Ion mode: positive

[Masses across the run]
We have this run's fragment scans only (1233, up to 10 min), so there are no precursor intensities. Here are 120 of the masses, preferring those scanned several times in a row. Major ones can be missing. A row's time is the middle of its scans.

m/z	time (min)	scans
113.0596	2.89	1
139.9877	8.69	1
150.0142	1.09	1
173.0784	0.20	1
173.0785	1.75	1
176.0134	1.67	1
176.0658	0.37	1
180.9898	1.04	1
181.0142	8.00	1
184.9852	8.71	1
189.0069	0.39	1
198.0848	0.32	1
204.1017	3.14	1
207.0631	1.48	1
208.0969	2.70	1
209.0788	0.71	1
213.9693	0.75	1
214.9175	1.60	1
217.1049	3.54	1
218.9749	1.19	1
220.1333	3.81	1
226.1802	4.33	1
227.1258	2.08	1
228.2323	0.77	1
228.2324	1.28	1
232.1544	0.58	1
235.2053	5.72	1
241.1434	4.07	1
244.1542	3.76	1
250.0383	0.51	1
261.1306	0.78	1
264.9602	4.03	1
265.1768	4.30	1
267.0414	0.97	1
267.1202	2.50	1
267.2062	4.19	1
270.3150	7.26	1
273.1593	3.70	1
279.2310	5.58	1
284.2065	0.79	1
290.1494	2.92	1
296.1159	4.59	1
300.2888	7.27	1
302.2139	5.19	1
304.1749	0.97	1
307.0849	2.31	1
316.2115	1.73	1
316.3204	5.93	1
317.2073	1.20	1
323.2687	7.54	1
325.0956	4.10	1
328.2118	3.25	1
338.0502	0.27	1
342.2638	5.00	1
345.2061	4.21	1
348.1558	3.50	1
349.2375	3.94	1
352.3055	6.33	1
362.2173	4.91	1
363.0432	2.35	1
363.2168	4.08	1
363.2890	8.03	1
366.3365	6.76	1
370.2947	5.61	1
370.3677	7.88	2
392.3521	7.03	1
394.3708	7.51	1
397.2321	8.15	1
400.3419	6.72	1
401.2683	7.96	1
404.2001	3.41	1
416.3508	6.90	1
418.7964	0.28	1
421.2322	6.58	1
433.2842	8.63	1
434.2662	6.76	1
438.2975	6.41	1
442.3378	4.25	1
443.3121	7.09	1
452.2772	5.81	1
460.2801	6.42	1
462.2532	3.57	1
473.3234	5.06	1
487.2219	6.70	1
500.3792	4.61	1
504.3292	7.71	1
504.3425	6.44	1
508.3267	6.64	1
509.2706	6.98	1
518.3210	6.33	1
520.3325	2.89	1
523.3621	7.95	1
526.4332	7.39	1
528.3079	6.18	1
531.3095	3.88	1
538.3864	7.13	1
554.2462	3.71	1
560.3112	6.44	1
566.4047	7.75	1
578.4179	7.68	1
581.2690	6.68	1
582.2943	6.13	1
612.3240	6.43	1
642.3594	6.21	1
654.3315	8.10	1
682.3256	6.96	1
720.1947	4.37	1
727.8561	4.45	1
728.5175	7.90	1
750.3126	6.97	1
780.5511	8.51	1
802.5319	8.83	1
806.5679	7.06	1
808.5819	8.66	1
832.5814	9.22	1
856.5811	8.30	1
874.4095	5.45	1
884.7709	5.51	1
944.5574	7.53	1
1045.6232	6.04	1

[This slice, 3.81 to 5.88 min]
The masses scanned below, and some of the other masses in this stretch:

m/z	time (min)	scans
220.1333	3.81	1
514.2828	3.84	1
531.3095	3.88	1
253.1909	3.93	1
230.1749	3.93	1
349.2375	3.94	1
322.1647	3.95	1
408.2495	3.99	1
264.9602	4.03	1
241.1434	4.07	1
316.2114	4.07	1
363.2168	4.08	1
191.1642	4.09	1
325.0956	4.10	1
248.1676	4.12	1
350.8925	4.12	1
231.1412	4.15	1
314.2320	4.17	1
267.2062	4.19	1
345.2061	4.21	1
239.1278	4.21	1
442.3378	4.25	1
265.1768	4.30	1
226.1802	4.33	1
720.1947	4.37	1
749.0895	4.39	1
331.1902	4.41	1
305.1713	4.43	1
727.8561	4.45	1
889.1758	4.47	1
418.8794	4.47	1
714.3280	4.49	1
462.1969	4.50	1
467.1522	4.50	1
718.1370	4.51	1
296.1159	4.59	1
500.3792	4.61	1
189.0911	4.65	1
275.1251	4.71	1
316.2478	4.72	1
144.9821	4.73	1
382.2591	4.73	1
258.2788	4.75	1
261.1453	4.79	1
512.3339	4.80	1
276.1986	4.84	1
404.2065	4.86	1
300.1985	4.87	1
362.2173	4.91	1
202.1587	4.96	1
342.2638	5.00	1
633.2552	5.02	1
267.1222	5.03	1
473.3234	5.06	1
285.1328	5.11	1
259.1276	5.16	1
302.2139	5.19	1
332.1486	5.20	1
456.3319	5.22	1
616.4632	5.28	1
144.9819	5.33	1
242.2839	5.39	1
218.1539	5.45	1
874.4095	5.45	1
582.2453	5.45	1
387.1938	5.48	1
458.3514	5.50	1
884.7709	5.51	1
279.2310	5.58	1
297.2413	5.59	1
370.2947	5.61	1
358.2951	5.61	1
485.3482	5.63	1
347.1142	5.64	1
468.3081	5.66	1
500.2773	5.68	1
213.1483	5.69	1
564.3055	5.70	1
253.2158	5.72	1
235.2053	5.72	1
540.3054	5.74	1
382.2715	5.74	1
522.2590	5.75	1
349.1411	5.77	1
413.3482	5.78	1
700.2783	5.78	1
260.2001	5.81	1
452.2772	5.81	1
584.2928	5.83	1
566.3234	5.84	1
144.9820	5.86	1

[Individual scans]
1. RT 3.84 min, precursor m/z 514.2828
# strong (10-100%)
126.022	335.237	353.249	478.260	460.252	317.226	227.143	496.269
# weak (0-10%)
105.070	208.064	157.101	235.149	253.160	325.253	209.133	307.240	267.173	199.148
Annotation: [M+H]+ of C26H43NO7S; best candidate, uncertain: 7-oxo-taurodeoxycholate, CC(CCC(=O)NCCS(=O)(=O)O)C1CCC2C3C(=O)CC4CC(O)CCC4(C)C3CC(O)C12C. Likely class: Steroids and steroid derivatives.
Peak assignments: 460.252 = C26H38NO4S+ loss of 3 H2O; 353.249 = C24H33O2+; 335.237 = C24H31O+; 325.253 = C23H33O+; 317.226 = C24H29+; 253.160 = C18H21O+; 235.149 = C18H19+; 227.143 = C16H19O+; 209.133 = C16H17+; 208.064 = C7H14NO4S+; 199.148 = C15H19+; 157.101 = C12H13+; 126.022 = C2H8NO3S+; 105.070 = C8H9+
Candidates for C26H43NO7S [M+H]+, with the chance of each: 7-oxo-taurodeoxycholate, CC(CCC(=O)NCCS(=O)(=O)O)C1CCC2C3C(=O)CC4CC(O)CCC4(C)C3CC(O)C12C (52%); none of these (48%)

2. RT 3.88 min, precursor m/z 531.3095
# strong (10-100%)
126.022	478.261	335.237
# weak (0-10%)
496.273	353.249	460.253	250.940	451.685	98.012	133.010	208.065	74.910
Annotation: Elutes with scan 1, and together they fit one molecule, C26H43NO7S, as [M+H]+ there and [M+NH4]+ here. So this ion is probably C26H47N2O7S+.
Peak assignments: 496.273 = C26H42NO6S+ loss of H2O + NH3; 478.261 = C26H40NO5S+ loss of 2 H2O + NH3; 460.253 = C26H38NO4S+; 126.022 = C2H8NO3S+
Candidates for C26H43NO7S [M+NH4]+, with the chance of each: CC(CCC(=O)NCCS(=O)(=O)O)C1CCC2C3C(=O)C(O)C4CC(O)CCC4(C)C3CCC12C (in silico) (14%); 7-oxo-taurodeoxycholate, CC(CCC(=O)NCCS(=O)(=O)O)C1CCC2C3C(=O)CC4CC(O)CCC4(C)C3CC(O)C12C (14%); none of these (72%)

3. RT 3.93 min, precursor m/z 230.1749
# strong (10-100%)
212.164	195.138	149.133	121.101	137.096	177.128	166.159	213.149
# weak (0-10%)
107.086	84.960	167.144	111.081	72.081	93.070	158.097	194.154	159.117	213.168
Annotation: Ion formula C12H24NO3+; adduct and structure open.
Peak assignments: 213.149 = C12H21O3+ loss of NH3; 212.164 = C12H22NO2+ loss of H2O; 195.138 = C12H19O2+ loss of H2O + NH3; 194.154 = C12H20NO+ loss of 2 H2O; 177.128 = C12H17O+ loss of 2 H2O + NH3; 167.144 = C11H19O+ loss of CH5NO2; 166.159 = C11H20N+ loss of CH2O2 + H2O; 159.117 = C12H15+; 149.133 = C11H17+; 137.096 = C9H13O+; 121.101 = C9H13+; 111.081 = C7H11O+ loss of C5H13NO2; 107.086 = C8H11+; 93.070 = C7H9+; 72.081 = C4H10N+ loss of C8H14O3

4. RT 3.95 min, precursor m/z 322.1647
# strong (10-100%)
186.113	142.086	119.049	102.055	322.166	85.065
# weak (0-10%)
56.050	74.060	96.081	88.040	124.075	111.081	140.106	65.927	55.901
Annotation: Ion formula C17H24NO5+; adduct and structure open.
Peak assignments: 322.166 = C17H24NO5+ (precursor); 186.113 = C9H16NO3+ loss of C8H8O2; 142.086 = C7H12NO2+ loss of C10H12O3; 119.049 = C8H7O+; 102.055 = C4H8NO2+; 96.081 = C6H10N+; 85.065 = C5H9O+; 74.060 = C3H8NO+; 56.050 = C3H6N+

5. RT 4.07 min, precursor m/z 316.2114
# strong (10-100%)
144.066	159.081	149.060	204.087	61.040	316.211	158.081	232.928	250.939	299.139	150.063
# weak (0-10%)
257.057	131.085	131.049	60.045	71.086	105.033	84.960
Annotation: Likely formula C16H29NO5 ([M+H]+, ion C16H30NO5+). Likely class: Carboxylic acids and derivatives. This scan alone may not settle the call.
Peak assignments: 316.211 = C16H30NO5+ (precursor); 204.087 = C8H14NO5+ loss of C8H16; 159.081 = C11H11O+; 158.081 = C7H12NO3+ loss of C9H18O2; 149.060 = C9H9O2+; 144.066 = C6H10NO3+ loss of C10H20O2; 131.085 = C10H11+; 131.049 = C9H7O+; 105.033 = C7H5O+; 71.086 = C5H11+; 60.045 = C2H6NO+

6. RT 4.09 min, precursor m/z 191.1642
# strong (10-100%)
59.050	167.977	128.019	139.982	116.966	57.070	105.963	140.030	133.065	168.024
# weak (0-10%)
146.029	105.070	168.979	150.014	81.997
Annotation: Likely formula C10H22O3 ([M+H]+, ion C10H23O3+). Some main peaks are unassigned, so the spectrum may be mixed.

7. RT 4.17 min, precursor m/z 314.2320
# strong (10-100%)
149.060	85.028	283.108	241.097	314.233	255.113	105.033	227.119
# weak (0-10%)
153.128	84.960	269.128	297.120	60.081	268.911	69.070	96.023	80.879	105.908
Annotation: Ion formula C17H32NO4+; adduct and structure open. Likely class: Fatty Acyls. This scan alone may not settle the call.
Peak assignments: 314.233 = C17H32NO4+ (precursor); 153.128 = C10H17O+ loss of C7H15NO3; 149.060 = C9H9O2+; 105.033 = C7H5O+; 85.028 = C4H5O2+

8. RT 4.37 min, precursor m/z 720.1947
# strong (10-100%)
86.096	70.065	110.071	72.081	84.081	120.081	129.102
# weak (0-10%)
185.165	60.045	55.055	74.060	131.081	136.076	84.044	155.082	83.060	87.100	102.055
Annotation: Small ions: 155.082 C7H11N2O2+, 136.076 C8H10NO+, 131.081 C5H11N2O2+, 129.102 C6H13N2O+, 120.081 C8H10N+, 110.071 C5H8N3+, 86.096 C5H12N+, 84.081 C5H10N+, 84.044 C4H6NO+, 74.060 C3H8NO+, 72.081 C4H10N+, 70.065 C4H8N+, 60.045 C2H6NO+, 55.055 C4H7+. Often a marker: 120.081 (phenylalanine immonium), 110.071 (histidine immonium), 86.096 (leucine or isoleucine immonium); isomers are possible.

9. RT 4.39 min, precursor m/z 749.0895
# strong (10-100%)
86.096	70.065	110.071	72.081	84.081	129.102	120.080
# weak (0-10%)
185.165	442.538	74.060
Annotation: Small ions: 129.102 C6H13N2O+, 120.080 C8H10N+, 110.071 C5H8N3+, 86.096 C5H12N+, 84.081 C5H10N+, 74.060 C3H8NO+, 72.081 C4H10N+, 70.065 C4H8N+. Often a marker: 110.071 (histidine immonium), 86.096 (leucine or isoleucine immonium), 84.081 (lysine or pipecolate immonium); isomers are possible.

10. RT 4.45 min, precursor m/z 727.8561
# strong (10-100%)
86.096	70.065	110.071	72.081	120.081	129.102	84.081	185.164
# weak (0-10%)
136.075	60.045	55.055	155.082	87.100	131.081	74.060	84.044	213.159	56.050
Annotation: Small ions: 155.082 C7H11N2O2+, 136.075 C8H10NO+, 129.102 C6H13N2O+, 120.081 C8H10N+, 110.071 C5H8N3+, 86.096 C5H12N+, 84.081 C5H10N+, 72.081 C4H10N+, 70.065 C4H8N+, 60.045 C2H6NO+, 55.055 C4H7+. Often a marker: 120.081 (phenylalanine immonium), 110.071 (histidine immonium), 86.096 (leucine or isoleucine immonium); isomers are possible.

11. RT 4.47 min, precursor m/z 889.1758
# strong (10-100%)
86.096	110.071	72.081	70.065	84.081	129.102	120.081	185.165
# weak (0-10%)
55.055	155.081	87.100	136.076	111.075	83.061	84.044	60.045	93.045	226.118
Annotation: Small ions: 155.081 C7H11N2O2+, 136.076 C8H10NO+, 129.102 C6H13N2O+, 120.081 C8H10N+, 110.071 C5H8N3+, 86.096 C5H12N+, 84.081 C5H10N+, 72.081 C4H10N+, 70.065 C4H8N+, 55.055 C4H7+. Often a marker: 120.081 (phenylalanine immonium), 110.071 (histidine immonium), 86.096 (leucine or isoleucine immonium); isomers are possible.

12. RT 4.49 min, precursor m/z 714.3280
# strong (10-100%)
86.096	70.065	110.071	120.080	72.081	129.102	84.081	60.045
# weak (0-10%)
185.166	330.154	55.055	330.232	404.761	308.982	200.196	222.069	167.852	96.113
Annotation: Small ions: 129.102 C6H13N2O+, 120.080 C8H10N+, 110.071 C5H8N3+, 86.096 C5H12N+, 84.081 C5H10N+, 72.081 C4H10N+, 70.065 C4H8N+, 60.045 C2H6NO+, 55.055 C4H7+. Often a marker: 120.080 (phenylalanine immonium), 110.071 (histidine immonium), 86.096 (leucine or isoleucine immonium); isomers are possible.

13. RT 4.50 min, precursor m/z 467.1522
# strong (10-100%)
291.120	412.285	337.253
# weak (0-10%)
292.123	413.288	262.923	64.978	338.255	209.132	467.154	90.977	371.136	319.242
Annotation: Likely formula C20H28O11 ([M+Na]+, ion C20H28NaO11+).
Peak assignments: 467.154 = C20H28NaO11+ (precursor); 291.120 = C14H20NaO5+ loss of C6H8O6
Candidates for C20H28O11 [M+Na]+, with the chance of each: CC12CCC(C(=O)OC3OC(C(=O)O)C(O)C(O)C3O)C(CCC(=O)O)C1CCC2=O (24%); none of these (76%)

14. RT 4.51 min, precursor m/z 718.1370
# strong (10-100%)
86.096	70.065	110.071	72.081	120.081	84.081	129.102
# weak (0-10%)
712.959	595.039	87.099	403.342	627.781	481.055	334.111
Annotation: Small ions: 129.102 C6H13N2O+, 120.081 C8H10N+, 110.071 C5H8N3+, 86.096 C5H12N+, 84.081 C5H10N+, 72.081 C4H10N+, 70.065 C4H8N+. Often a marker: 120.081 (phenylalanine immonium), 110.071 (histidine immonium), 86.096 (leucine or isoleucine immonium); isomers are possible.

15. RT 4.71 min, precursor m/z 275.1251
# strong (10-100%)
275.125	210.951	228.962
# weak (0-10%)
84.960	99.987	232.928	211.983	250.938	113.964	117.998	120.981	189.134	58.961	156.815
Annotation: Tentative composition C14H20NaO4+. This ion alone may not settle the call.

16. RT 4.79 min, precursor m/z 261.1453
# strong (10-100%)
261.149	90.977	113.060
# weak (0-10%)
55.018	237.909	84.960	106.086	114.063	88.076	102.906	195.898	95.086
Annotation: Tentative composition C16H21O3+.

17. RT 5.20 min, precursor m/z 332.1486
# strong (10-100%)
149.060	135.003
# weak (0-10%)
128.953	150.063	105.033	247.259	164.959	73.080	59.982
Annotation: [M+NH4]+ of C18H18O5; best candidate, uncertain: Diethylene glycol dibenzoate, O=C(OCCOCCOC(=O)c1ccccc1)c1ccccc1. This spectrum alone may not be enough to confirm it.
Peak assignments: 149.060 = C9H9O2+ loss of C9H13NO3
Candidates for C18H18O5 [M+NH4]+, with the chance of each: Diethylene glycol dibenzoate, O=C(OCCOCCOC(=O)c1ccccc1)c1ccccc1 (57%); none of these (43%)

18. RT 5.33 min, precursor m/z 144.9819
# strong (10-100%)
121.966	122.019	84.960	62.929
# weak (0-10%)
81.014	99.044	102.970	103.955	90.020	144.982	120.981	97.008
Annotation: Likely inorganic or metal-containing ion.

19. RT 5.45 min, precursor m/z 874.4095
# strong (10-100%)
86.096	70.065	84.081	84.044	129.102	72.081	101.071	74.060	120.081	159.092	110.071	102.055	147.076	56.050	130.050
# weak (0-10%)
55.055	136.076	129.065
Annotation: Small ions: 159.092 C10H11N2+, 147.076 C5H11N2O3+, 136.076 C8H10NO+, 130.050 C5H8NO3+, 129.102 C6H13N2O+, 129.065 C5H9N2O2+, 120.081 C8H10N+, 110.071 C5H8N3+, 102.055 C4H8NO2+, 101.071 C4H9N2O+, 86.096 C5H12N+, 84.081 C5H10N+, 84.044 C4H6NO+, 74.060 C3H8NO+, 72.081 C4H10N+, 70.065 C4H8N+, 56.050 C3H6N+, 55.055 C4H7+. Often a marker: 159.092 (tryptophan immonium), 120.081 (phenylalanine immonium), 110.071 (histidine immonium); isomers are possible.

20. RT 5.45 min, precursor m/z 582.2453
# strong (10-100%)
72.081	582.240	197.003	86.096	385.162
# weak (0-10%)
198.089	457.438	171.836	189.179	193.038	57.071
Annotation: Small ions: 86.096 C5H12N+, 72.081 C4H10N+. Often a marker: 86.096 (leucine or isoleucine immonium); isomers are possible. Formula candidates: C28H41NO10P+ 0.17.

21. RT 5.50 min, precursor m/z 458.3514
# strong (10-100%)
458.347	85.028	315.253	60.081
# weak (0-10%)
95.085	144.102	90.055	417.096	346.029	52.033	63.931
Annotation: Small ions: 95.085 C7H11+, 85.028 C4H5O2+, 60.081 C3H10N+. Often a marker: 85.028 (the acylcarnitine marker); isomers are possible.

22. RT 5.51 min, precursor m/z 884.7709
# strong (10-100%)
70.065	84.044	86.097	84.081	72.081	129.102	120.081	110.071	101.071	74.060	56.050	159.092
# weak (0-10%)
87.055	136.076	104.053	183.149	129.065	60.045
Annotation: Small ions: 159.092 C10H11N2+, 136.076 C8H10NO+, 129.102 C6H13N2O+, 129.065 C5H9N2O2+, 120.081 C8H10N+, 110.071 C5H8N3+, 101.071 C4H9N2O+, 87.055 C3H7N2O+, 86.097 C5H12N+, 84.081 C5H10N+, 84.044 C4H6NO+, 74.060 C3H8NO+, 72.081 C4H10N+, 70.065 C4H8N+, 60.045 C2H6NO+, 56.050 C3H6N+. Often a marker: 120.081 (phenylalanine immonium), 110.071 (histidine immonium), 86.097 (leucine or isoleucine immonium); isomers are possible.

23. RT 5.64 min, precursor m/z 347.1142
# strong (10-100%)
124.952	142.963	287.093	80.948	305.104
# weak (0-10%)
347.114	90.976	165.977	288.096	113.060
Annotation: Losses from the precursor: C2H2O to 305.104, C2H4O2 to 287.093.

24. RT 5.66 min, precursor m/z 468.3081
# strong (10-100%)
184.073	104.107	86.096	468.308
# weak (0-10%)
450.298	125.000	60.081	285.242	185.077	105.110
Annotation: lysophosphatidylcholine; LPC 14:0; C22H46NO7P; [M+H]+.
Peak assignments: 468.308 = C22H47NO7P+ (precursor); 450.298 = C22H45NO6P+ loss of H2O; 184.073 = C5H15NO4P+; 125.000 = C2H6O4P+; 104.107 = C5H14NO+; 86.096 = C5H12N+; 60.081 = C3H10N+

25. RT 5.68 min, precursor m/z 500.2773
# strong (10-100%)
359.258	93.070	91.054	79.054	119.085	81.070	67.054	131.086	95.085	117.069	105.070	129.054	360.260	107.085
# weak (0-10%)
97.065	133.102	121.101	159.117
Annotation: Lipid: LPE 20:5 (C25H42NO7P, [M+H]+).
Peak assignments: 359.258 = C23H35O3+ loss of C2H8NO4P; 159.117 = C12H15+; 133.102 = C10H13+; 131.086 = C10H11+; 129.054 = C6H9O3+; 121.101 = C9H13+; 119.085 = C9H11+; 117.069 = C9H9+; 107.085 = C8H11+; 105.070 = C8H9+; 97.065 = C6H9O+; 95.085 = C7H11+; 93.070 = C7H9+; 91.054 = C7H7+; 81.070 = C6H9+; 79.054 = C6H7+; 67.054 = C5H7+

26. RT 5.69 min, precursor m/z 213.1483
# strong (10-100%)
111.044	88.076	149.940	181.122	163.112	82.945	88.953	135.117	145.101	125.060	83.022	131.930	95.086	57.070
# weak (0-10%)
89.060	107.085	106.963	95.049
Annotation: Likely formula C12H20O3 ([M+H]+, ion C12H21O3+). This scan alone may not settle the call.
Peak assignments: 181.122 = C11H17O2+ loss of CH4O; 163.112 = C11H15O+; 145.101 = C11H13+; 135.117 = C10H15+ loss of C2H6O3; 125.060 = C7H9O2+ loss of C5H12O; 111.044 = C6H7O2+ loss of C6H14O; 107.085 = C8H11+ loss of C4H10O3; 95.086 = C7H11+ loss of C5H10O3; 95.049 = C6H7O+ loss of C6H14O2; 57.070 = C4H9+ loss of C8H12O3

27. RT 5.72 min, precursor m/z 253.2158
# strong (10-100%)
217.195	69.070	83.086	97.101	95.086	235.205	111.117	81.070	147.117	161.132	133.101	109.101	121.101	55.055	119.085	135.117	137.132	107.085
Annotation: Ion formula C16H29O2+; adduct and structure open. Likely class: Fatty Acyls.
Peak assignments: 235.205 = C16H27O+ loss of H2O; 217.195 = C16H25+ loss of 2 H2O; 137.132 = C10H17+ loss of C6H12O2; 135.117 = C10H15+ loss of C6H14O2; 133.101 = C10H13+; 121.101 = C9H13+ loss of C7H16O2; 119.085 = C9H11+; 111.117 = C8H15+ loss of C8H14O2; 109.101 = C8H13+ loss of C8H16O2; 107.085 = C8H11+ loss of C8H18O2; 97.101 = C7H13+ loss of C9H16O2; 95.086 = C7H11+ loss of C9H18O2; 83.086 = C6H11+ loss of C10H18O2; 81.070 = C6H9+ loss of C10H20O2; 69.070 = C5H9+ loss of C11H20O2; 55.055 = C4H7+ loss of C12H22O2

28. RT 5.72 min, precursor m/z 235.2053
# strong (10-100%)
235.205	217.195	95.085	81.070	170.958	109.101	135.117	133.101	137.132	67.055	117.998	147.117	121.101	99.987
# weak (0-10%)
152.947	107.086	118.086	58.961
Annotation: Ion formula C16H27O+; adduct and structure open.
Peak assignments: 235.205 = C16H27O+ (precursor); 217.195 = C16H25+ loss of H2O; 147.117 = C11H15+ loss of C5H12O; 137.132 = C10H17+ loss of C6H10O; 135.117 = C10H15+ loss of C6H12O; 133.101 = C10H13+ loss of C6H14O; 121.101 = C9H13+ loss of C7H14O; 109.101 = C8H13+ loss of C8H14O; 107.086 = C8H11+ loss of C8H16O; 95.085 = C7H11+ loss of C9H16O; 81.070 = C6H9+ loss of C10H18O; 67.055 = C5H7+ loss of C11H20O

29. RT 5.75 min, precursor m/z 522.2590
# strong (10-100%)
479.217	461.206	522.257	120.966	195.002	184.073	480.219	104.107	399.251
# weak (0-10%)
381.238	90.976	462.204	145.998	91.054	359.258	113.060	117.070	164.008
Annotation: Appears at about the same time as scan 25, and together they fit one molecule, C25H42NO7P, as [M+H]+ there and [M+Na]+ here. So this ion is probably C25H42NNaO7P+.
Peak assignments: 522.257 = C25H42NNaO7P+ (precursor); 479.217 = C23H37NaO7P+ loss of C2H5N; 461.206 = C23H35NaO6P+ loss of C2H7NO; 195.002 = C3H9NaO6P+; 145.998 = C2H6NNaO3P+; 104.107 = C5H14NO+

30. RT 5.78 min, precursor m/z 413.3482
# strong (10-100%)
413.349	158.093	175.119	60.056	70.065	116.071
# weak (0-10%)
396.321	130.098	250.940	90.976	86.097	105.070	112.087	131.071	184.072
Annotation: Formula C22H44N4O3, ion [M+H]+. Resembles C16:0 N-Acyl Arginine (CCCCCCCCCCCCCCCC(=O)NC(CCCN=C(N)N)C(=O)O) but not peak for peak; possibly an isomer. Chain isomers are possible.
Peak assignments: 413.349 = C22H45N4O3+ (precursor); 396.321 = C22H42N3O3+ loss of NH3; 175.119 = C6H15N4O2+; 158.093 = C6H12N3O2+; 130.098 = C5H12N3O+; 116.071 = C5H10NO2+; 112.087 = C5H10N3+; 70.065 = C4H8N+

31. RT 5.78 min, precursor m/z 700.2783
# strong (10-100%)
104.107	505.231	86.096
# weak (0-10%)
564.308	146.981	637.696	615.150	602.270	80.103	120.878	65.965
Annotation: Small ions: 104.107 C5H14NO+, 86.096 C5H12N+. Often a marker: 104.107 (choline), 86.096 (leucine or isoleucine immonium); isomers are possible.

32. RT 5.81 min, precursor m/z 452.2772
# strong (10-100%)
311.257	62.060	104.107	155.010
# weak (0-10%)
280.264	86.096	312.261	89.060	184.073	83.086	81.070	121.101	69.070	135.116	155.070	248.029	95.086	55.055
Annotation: Lipid: LPE 16:1 (C21H42NO7P, [M+H]+).
Peak assignments: 311.257 = C19H35O3+ loss of C2H8NO4P; 280.264 = C18H34NO+ loss of C3H9O6P; 155.010 = C3H8O5P+; 135.116 = C10H15+; 121.101 = C9H13+; 89.060 = C4H9O2+; 83.086 = C6H11+; 81.070 = C6H9+; 69.070 = C5H9+; 62.060 = C2H8NO+

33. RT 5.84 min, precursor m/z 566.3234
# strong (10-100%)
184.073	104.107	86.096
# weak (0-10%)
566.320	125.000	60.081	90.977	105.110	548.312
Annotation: Tentative composition C30H49NO7P+.
Peak assignments: 566.320 = C30H49NO7P+ (precursor); 184.073 = C5H15NO4P+; 125.000 = C2H6O4P+; 104.107 = C5H14NO+; 86.096 = C5H12N+; 60.081 = C3H10N+

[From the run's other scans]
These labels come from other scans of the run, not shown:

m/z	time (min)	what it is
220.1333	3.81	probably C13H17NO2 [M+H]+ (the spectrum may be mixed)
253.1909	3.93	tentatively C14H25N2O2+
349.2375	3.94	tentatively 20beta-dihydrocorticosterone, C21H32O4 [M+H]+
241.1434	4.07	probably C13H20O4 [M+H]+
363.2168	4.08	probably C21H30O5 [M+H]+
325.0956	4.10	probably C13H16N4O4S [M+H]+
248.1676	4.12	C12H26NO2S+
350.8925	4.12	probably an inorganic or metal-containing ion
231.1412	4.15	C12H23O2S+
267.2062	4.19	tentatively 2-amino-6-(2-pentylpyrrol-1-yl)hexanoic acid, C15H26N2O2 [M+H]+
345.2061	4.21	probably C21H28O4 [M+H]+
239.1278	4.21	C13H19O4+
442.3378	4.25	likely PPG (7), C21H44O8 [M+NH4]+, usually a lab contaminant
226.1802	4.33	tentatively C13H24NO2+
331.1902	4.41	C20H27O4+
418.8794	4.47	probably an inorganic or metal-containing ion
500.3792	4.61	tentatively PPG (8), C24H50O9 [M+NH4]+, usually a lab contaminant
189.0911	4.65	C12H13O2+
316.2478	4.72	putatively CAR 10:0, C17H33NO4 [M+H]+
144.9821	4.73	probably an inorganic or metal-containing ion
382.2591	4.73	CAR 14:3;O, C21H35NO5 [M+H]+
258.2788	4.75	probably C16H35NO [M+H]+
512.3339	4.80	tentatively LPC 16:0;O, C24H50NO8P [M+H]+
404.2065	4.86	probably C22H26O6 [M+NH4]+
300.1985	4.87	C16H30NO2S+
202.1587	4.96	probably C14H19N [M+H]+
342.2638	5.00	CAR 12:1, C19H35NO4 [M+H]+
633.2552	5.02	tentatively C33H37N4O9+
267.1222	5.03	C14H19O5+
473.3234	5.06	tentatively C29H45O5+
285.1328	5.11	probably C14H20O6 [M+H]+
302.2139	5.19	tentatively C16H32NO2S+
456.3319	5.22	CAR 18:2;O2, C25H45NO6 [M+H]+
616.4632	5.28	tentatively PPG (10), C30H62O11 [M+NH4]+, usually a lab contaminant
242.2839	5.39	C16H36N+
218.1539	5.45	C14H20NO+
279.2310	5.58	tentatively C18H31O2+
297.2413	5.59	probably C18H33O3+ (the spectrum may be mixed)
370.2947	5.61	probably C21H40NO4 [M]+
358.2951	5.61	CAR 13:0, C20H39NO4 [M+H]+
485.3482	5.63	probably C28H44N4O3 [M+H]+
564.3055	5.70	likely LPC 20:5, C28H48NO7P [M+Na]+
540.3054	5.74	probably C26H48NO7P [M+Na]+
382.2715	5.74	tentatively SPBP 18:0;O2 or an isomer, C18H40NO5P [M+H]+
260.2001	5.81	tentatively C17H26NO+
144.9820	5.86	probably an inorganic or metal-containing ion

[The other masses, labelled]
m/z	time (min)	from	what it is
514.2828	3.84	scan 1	tentatively 7-oxo-taurodeoxycholate, C26H43NO7S [M+H]+
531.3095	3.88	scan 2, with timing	probably [M+NH4]+ of the molecule that gives 514.2828 (tentatively 7-oxo-taurodeoxycholate)
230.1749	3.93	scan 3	C12H24NO3+
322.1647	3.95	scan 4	C17H24NO5+
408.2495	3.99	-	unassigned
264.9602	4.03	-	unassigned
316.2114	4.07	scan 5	probably C16H29NO5 [M+H]+
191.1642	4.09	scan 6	probably C10H22O3 [M+H]+ (the spectrum may be mixed)
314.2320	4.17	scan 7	probably C17H32NO4+
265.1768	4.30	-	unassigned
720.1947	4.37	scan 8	unassigned
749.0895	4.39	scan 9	unassigned
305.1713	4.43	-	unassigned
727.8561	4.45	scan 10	unassigned
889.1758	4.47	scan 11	unassigned
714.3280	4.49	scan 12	unassigned
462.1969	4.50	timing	probably [M+NH4]+ of the molecule that gives 467.1522 (C20H28O11)
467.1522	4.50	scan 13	probably C20H28O11 [M+Na]+
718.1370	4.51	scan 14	unassigned
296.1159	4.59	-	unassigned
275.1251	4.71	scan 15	tentatively C14H20NaO4+
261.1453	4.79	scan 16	tentatively C16H21O3+
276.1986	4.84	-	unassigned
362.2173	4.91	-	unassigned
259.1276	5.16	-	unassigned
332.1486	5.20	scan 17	tentatively Diethylene glycol dibenzoate, C18H18O5 [M+NH4]+, usually a lab contaminant
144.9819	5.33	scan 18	probably an inorganic or metal-containing ion
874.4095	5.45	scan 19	unassigned
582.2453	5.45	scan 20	unassigned
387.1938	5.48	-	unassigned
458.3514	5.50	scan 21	unassigned
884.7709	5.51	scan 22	unassigned
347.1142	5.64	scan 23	unassigned
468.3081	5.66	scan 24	LPC 14:0, C22H46NO7P [M+H]+
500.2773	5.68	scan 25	LPE 20:5, C25H42NO7P [M+H]+
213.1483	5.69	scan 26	probably C12H20O3 [M+H]+
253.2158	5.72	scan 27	C16H29O2+
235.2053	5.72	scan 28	C16H27O+
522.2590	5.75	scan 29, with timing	probably [M+Na]+ of the molecule that gives 500.2773 (LPE 20:5)
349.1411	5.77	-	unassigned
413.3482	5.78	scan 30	tentatively C16:0 N-Acyl Arginine or an isomer, C22H44N4O3 [M+H]+
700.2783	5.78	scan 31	unassigned
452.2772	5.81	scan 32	LPE 16:1, C21H42NO7P [M+H]+
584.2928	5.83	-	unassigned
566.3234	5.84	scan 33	tentatively C30H49NO7P+

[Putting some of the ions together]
- At 3.84 min, 2 masses probably come from one molecule, tentatively 7-oxo-taurodeoxycholate (C26H43NO7S): 514.2828 [M+H]+ and 531.3095 [M+NH4]+.
- At 4.50 min, 2 masses probably come from one molecule, C20H28O11: 467.1522 [M+Na]+ and 462.1969 [M+NH4]+.
- At 5.68 min, 2 masses probably come from one molecule, LPE 20:5 (C25H42NO7P): 500.2773 [M+H]+ and 522.2590 [M+Na]+.